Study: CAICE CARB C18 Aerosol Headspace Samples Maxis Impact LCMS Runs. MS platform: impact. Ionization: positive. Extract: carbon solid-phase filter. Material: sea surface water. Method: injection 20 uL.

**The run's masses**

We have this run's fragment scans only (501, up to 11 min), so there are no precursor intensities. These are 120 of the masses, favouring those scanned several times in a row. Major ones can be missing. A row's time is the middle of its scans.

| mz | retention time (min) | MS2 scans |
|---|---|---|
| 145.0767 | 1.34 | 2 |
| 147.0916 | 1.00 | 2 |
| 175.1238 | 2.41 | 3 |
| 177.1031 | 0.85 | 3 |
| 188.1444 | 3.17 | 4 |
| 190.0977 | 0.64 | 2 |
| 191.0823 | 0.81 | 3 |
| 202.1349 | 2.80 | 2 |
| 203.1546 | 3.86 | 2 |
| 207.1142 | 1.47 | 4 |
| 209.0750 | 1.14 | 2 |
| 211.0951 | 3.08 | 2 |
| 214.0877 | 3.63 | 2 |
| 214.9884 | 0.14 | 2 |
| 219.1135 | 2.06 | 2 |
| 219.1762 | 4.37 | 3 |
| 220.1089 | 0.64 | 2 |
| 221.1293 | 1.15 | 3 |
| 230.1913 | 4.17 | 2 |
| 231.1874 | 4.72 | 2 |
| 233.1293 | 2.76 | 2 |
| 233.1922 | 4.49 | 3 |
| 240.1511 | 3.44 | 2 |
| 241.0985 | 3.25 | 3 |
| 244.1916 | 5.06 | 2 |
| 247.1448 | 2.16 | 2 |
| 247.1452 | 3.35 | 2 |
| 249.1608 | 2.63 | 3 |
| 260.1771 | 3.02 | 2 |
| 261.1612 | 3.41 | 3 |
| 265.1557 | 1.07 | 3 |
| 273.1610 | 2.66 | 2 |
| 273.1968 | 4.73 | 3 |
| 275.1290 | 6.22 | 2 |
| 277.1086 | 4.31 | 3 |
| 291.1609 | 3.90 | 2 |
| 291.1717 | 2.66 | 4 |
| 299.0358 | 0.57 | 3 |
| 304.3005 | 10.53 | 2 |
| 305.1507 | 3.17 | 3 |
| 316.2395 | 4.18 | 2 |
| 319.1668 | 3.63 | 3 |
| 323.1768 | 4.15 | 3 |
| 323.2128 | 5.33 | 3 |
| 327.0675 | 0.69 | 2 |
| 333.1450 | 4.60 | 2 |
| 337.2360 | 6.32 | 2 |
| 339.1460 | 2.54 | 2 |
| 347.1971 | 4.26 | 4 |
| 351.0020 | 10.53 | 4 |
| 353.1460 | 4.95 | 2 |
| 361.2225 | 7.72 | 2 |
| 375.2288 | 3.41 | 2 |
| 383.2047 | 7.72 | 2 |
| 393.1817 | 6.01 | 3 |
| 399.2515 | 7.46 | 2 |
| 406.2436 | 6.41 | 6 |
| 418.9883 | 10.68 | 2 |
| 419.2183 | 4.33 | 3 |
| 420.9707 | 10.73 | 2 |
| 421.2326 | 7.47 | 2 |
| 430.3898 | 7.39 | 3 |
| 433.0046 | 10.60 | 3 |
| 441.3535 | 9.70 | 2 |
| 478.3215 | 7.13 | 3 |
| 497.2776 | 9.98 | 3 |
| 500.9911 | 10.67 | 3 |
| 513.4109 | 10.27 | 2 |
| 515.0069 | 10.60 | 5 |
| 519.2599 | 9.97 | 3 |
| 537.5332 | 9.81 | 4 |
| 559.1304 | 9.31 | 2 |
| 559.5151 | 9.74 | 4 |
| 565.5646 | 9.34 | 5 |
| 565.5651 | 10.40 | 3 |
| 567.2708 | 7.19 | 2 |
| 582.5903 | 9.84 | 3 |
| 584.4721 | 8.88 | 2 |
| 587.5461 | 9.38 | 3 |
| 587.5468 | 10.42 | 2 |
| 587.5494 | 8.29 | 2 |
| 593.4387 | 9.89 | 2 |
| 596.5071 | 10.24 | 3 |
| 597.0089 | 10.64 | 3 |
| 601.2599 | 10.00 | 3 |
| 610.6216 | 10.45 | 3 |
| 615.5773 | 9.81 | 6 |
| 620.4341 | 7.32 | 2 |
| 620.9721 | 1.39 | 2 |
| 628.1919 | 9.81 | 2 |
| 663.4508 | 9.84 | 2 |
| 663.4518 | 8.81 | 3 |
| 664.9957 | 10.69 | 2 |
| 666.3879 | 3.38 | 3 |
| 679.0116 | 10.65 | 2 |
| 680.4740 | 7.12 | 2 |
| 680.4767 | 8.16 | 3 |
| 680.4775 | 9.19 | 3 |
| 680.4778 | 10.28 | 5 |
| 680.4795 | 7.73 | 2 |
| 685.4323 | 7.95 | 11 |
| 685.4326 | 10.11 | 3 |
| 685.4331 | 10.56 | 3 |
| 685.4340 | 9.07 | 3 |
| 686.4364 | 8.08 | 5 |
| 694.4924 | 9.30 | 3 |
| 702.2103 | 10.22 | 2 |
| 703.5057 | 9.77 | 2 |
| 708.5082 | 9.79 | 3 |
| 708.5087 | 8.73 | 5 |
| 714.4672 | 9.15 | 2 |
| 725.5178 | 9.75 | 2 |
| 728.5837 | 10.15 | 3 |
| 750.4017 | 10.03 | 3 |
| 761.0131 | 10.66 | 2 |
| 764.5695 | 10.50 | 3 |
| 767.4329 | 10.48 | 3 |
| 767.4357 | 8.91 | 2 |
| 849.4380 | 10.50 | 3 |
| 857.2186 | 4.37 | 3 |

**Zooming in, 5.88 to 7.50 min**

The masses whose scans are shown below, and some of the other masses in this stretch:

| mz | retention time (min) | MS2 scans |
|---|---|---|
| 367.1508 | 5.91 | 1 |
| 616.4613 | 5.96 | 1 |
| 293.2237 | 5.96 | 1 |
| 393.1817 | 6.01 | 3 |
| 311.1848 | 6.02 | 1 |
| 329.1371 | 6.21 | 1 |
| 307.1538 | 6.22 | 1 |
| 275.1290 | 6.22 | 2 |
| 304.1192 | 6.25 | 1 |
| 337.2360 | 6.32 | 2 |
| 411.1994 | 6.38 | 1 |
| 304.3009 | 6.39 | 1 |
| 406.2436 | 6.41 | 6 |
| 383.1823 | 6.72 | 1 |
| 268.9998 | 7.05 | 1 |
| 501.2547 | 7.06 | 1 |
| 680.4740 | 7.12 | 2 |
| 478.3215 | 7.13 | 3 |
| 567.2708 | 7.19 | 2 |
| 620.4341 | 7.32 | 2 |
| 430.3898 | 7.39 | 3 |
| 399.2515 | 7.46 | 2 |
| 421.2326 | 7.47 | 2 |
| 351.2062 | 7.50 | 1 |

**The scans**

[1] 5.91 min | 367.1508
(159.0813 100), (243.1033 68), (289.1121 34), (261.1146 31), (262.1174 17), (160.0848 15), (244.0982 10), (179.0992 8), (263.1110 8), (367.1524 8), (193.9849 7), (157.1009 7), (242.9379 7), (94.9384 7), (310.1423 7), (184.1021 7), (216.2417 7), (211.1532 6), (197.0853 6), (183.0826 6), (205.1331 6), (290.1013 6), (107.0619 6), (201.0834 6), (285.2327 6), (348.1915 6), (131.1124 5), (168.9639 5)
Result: Tentative formulas, best first: C14H27N2O7S+, score 0.08.

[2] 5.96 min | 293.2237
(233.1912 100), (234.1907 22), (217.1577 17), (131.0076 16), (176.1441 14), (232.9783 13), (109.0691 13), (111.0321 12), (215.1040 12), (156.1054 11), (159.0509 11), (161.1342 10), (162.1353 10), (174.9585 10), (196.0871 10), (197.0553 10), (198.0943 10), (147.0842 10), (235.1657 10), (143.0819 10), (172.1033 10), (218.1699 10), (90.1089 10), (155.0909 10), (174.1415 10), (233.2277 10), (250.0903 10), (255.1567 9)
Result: Tentative formulas, best first: C17H29N2O2+, score 0.09.

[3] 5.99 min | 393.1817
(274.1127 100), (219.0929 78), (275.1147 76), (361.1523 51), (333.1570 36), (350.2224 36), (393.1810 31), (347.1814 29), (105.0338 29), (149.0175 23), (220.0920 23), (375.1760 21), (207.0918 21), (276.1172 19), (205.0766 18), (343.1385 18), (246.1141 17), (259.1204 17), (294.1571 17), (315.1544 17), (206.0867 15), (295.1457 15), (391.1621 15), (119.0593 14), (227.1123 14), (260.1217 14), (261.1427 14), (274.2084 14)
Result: Neutral losses: H2O to 375.1760, C5H8O4 to 261.1427.

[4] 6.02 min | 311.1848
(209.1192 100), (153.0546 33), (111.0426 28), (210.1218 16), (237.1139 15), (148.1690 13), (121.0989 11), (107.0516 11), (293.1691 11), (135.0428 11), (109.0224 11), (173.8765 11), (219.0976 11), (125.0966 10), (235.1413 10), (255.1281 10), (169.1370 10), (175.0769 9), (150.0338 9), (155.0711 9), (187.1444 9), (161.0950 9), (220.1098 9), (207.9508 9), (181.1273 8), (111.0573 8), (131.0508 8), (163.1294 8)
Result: Ion formula probably C17H27O5+. Estimated probability 0.58.
Fragment ions:
  237.1139: C13H17O4+
  209.1192: C12H17O3+
  161.0950: C11H13O+
  155.0711: C8H11O3+
  153.0546: C8H9O3+
  135.0428: C8H7O2+
  131.0508: C9H7O+
  125.0966: C8H13O+
  111.0426: C6H7O2+

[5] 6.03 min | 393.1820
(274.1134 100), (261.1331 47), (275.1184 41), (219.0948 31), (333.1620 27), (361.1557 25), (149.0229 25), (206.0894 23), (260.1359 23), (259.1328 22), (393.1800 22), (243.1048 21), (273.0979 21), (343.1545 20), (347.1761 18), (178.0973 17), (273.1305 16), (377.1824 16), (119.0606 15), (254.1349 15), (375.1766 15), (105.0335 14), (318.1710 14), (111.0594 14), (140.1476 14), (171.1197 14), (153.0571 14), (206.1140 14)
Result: Neutral losses: CH4O to 361.1557, CH2O2 to 347.1761, C2H4O2 to 333.1620. Tentative formulas, best first: C20H29N2O4S+, score 0.49.

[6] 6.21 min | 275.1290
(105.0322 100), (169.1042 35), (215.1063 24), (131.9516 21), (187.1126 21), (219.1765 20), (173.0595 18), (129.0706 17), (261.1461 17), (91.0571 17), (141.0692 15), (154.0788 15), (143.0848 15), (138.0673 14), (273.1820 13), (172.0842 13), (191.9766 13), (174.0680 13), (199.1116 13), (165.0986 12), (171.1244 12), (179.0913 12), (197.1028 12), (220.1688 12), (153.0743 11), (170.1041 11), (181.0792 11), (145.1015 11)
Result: Ion formula probably C16H19O4+. Some main peaks are unassigned, so the spectrum may be mixed.

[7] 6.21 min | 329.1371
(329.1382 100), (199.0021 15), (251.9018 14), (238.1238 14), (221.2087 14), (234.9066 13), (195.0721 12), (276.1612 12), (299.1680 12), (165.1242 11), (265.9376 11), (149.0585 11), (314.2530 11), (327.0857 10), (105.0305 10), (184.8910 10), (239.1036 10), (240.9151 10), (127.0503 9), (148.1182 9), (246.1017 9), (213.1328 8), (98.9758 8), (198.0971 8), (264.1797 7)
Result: Ion formula C17H22NaO5+; adduct and structure open. Another ion of the same compound would help confirm this.

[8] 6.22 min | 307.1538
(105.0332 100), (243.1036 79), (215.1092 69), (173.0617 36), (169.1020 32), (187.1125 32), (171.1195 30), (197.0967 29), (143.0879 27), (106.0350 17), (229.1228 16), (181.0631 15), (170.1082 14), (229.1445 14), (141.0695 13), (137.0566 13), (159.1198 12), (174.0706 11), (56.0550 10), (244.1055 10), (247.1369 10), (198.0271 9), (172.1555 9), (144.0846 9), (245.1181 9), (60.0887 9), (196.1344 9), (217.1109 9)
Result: Ion formula C17H23O5+; adduct and structure open. Estimated probability 0.93.
Fragment ions:
  245.1181: C15H17O3+
  243.1036: C15H15O3+
  229.1228: C15H17O2+
  215.1092: C14H15O2+
  197.0967: C14H13O+
  187.1125: C13H15O+
  173.0617: C11H9O2+
  169.1020: C13H13+
  141.0695: C11H9+
  105.0332: C7H5O+

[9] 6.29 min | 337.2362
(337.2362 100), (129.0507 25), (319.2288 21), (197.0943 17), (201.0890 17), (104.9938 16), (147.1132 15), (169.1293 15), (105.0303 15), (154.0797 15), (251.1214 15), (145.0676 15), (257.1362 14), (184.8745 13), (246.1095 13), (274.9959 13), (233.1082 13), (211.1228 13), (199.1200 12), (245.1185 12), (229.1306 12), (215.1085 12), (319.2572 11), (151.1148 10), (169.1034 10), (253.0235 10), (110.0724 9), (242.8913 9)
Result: Ion formula probably C20H33O4+. Some main peaks are unassigned, so the spectrum may be mixed.

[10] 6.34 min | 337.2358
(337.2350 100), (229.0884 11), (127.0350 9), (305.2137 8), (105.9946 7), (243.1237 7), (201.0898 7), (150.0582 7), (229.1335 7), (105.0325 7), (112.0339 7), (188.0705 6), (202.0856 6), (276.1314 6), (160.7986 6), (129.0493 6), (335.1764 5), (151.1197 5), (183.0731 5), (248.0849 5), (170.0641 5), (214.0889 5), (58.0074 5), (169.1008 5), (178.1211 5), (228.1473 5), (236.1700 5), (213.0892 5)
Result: Ion formula probably C18H34NaO4+. Another ion of the same compound would help confirm this.

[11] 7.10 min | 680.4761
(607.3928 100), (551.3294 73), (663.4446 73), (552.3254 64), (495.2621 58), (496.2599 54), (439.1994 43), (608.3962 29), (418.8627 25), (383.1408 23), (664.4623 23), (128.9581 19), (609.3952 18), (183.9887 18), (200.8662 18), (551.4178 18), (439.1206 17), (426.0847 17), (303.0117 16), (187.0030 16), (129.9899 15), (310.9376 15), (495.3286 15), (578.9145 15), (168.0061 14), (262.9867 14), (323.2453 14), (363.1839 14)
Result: Ion formula probably C42H67NO4P+.

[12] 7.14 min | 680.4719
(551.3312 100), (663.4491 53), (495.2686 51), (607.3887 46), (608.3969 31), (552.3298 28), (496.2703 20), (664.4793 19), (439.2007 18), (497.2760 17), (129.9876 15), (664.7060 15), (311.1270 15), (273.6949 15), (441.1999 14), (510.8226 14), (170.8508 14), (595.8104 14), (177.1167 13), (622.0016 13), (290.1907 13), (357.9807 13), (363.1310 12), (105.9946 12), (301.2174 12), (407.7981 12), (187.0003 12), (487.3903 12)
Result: Ion formula probably C42H67NO4P+. A better scan would help confirm this. Estimated probability 0.74.
Fragment ions:
  663.4491: C42H64O4P+
  607.3887: C38H56O4P+
  552.3298: C33H47NO4P+
  551.3312: C34H48O4P+
  497.2760: C30H42O4P+
  495.2686: C30H40O4P+
  439.2007: C26H32O4P+

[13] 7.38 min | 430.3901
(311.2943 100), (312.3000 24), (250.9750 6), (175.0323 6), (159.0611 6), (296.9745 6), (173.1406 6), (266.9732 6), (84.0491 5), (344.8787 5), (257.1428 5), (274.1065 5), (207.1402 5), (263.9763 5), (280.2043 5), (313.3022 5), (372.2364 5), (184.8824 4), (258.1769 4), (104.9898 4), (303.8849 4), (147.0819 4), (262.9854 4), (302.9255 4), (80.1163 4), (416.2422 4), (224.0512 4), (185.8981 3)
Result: Ion formula probably C25H52NO4+. A better scan would help confirm this. Estimated probability 0.80.
Fragment ions:
  311.2943: C20H39O2+
  207.1402: C13H19O2+
  147.0819: C10H11O+

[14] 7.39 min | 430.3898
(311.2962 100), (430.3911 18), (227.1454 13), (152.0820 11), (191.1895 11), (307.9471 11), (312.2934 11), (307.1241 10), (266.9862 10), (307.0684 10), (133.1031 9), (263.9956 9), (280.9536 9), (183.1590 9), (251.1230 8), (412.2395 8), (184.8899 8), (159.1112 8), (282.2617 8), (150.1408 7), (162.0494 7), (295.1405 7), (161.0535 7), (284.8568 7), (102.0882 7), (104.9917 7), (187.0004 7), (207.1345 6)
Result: Ion formula probably C25H52NO4+. A better scan would help confirm this. Estimated probability 0.79.
Fragment ions:
  430.3911: C25H52NO4+ precursor
  312.2934: C19H38NO2+
  311.2962: C20H39O2+

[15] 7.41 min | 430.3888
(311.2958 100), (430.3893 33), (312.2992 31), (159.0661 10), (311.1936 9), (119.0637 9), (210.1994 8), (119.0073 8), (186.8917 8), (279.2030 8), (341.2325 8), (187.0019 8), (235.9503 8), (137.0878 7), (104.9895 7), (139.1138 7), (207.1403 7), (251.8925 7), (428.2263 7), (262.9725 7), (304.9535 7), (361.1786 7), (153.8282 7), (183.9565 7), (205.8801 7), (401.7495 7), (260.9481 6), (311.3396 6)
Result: Ion formula probably C25H52NO4+. A better scan would help confirm this. Estimated probability 0.80.
Fragment ions:
  430.3893: C25H52NO4+ precursor
  311.2958: C20H39O2+
  207.1403: C13H19O2+
  159.0661: C7H11O4+

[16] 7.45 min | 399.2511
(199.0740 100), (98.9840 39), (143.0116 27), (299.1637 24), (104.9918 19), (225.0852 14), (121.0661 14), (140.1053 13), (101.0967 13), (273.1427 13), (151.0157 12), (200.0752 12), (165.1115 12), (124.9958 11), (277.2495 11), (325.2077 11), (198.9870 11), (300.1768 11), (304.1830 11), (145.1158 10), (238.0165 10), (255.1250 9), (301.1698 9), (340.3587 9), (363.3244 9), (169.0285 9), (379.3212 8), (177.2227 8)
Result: Tentatively Tri(butoxyethyl)phosphate, CCCCOCCOP(=O)(OCCOCCCC)OCCOCCCC (C18H39O7P, [M+H]+). Estimated probability 0.57. Class: Organic phosphoric acids and derivatives.
Ranked candidates for C18H39O7P [M+H]+:
  Tri(butoxyethyl)phosphate, CCCCOCCOP(=O)(OCCOCCCC)OCCOCCCC 0.63
  tris[1-(2-methylpropoxy)ethyl] phosphate, CC(C)COC(C)OP(=O)(OC(C)OCC(C)C)OC(C)OCC(C)C 0.18
  something else 0.19
Fragment ions:
  299.1637: C12H28O6P+
  165.1115: C7H17O4+
  151.0157: C4H8O4P+
  121.0661: C8H9O+
  101.0967: C6H13O+
  98.9840: H4O4P+

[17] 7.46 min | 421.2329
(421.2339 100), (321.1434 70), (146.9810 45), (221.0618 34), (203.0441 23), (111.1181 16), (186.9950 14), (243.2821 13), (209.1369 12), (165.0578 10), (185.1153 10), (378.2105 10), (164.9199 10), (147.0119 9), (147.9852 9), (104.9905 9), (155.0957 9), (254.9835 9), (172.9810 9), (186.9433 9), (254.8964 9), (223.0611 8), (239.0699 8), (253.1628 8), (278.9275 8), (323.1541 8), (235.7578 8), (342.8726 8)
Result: Elutes with scan 16, and the two masses fit one molecule, C18H39O7P, as [M+H]+ there and [M+Na]+ here. Best structure, with high confidence: Tri(butoxyethyl)phosphate, CCCCOCCOP(=O)(OCCOCCCC)OCCOCCCC (C18H39O7P, [M+Na]+).

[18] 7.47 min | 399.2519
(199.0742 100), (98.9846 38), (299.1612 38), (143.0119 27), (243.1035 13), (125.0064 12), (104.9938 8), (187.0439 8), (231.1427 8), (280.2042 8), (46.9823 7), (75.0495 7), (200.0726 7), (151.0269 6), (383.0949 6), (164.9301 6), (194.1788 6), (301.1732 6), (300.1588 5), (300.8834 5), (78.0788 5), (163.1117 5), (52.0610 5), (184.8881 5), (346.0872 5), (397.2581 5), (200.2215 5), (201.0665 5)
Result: Appears at about the same time as scan 17, and together they fit one molecule, C18H39O7P, as [M+Na]+ there and [M+H]+ here. Tentatively Tri(butoxyethyl)phosphate, CCCCOCCOP(=O)(OCCOCCCC)OCCOCCCC (C18H39O7P, [M+H]+). Estimated probability 0.57.
Ranked candidates for C18H39O7P [M+H]+:
  Tri(butoxyethyl)phosphate, CCCCOCCOP(=O)(OCCOCCCC)OCCOCCCC 0.63
  tris[1-(2-methylpropoxy)ethyl] phosphate, CC(C)COC(C)OP(=O)(OC(C)OCC(C)C)OC(C)OCC(C)C 0.03
  something else 0.34
Fragment ions:
  299.1612: C12H28O6P+
  201.0665: C9H14O3P+
  163.1117: C11H15O+
  98.9846: H4O4P+

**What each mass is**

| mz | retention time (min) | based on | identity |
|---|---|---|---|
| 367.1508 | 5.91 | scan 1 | unknown |
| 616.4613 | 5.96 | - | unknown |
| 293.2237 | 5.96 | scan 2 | unknown |
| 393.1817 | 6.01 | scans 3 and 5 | unknown |
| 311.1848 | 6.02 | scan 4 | tentatively C17H27O5+ |
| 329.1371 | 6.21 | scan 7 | probably C17H22NaO5+ |
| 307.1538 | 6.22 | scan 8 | C17H23O5+ |
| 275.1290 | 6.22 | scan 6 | tentatively C16H19O4+ (the spectrum may be mixed) |
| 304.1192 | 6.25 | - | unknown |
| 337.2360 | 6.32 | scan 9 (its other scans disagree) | tentatively C20H33O4+ (the spectrum may be mixed) |
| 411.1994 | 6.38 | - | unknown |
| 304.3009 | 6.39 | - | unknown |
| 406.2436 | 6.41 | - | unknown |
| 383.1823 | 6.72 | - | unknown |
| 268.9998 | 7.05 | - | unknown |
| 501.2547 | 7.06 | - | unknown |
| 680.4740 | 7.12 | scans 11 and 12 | tentatively C42H67NO4P+ |
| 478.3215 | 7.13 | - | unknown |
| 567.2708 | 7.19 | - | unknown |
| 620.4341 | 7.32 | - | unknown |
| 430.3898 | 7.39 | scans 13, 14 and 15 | tentatively C25H52NO4+ |
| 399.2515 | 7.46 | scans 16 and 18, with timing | probably [M+H]+ of the molecule that gives 421.2326 (likely Tri(butoxyethyl)phosphate), usually a lab contaminant |
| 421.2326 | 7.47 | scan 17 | likely Tri(butoxyethyl)phosphate, C18H39O7P [M+Na]+, usually a lab contaminant |
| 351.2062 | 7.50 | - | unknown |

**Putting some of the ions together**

- At 7.47 min, 2 masses probably come from one molecule, likely Tri(butoxyethyl)phosphate (C18H39O7P), usually a lab contaminant: 421.2326 [M+Na]+ and 399.2515 [M+H]+.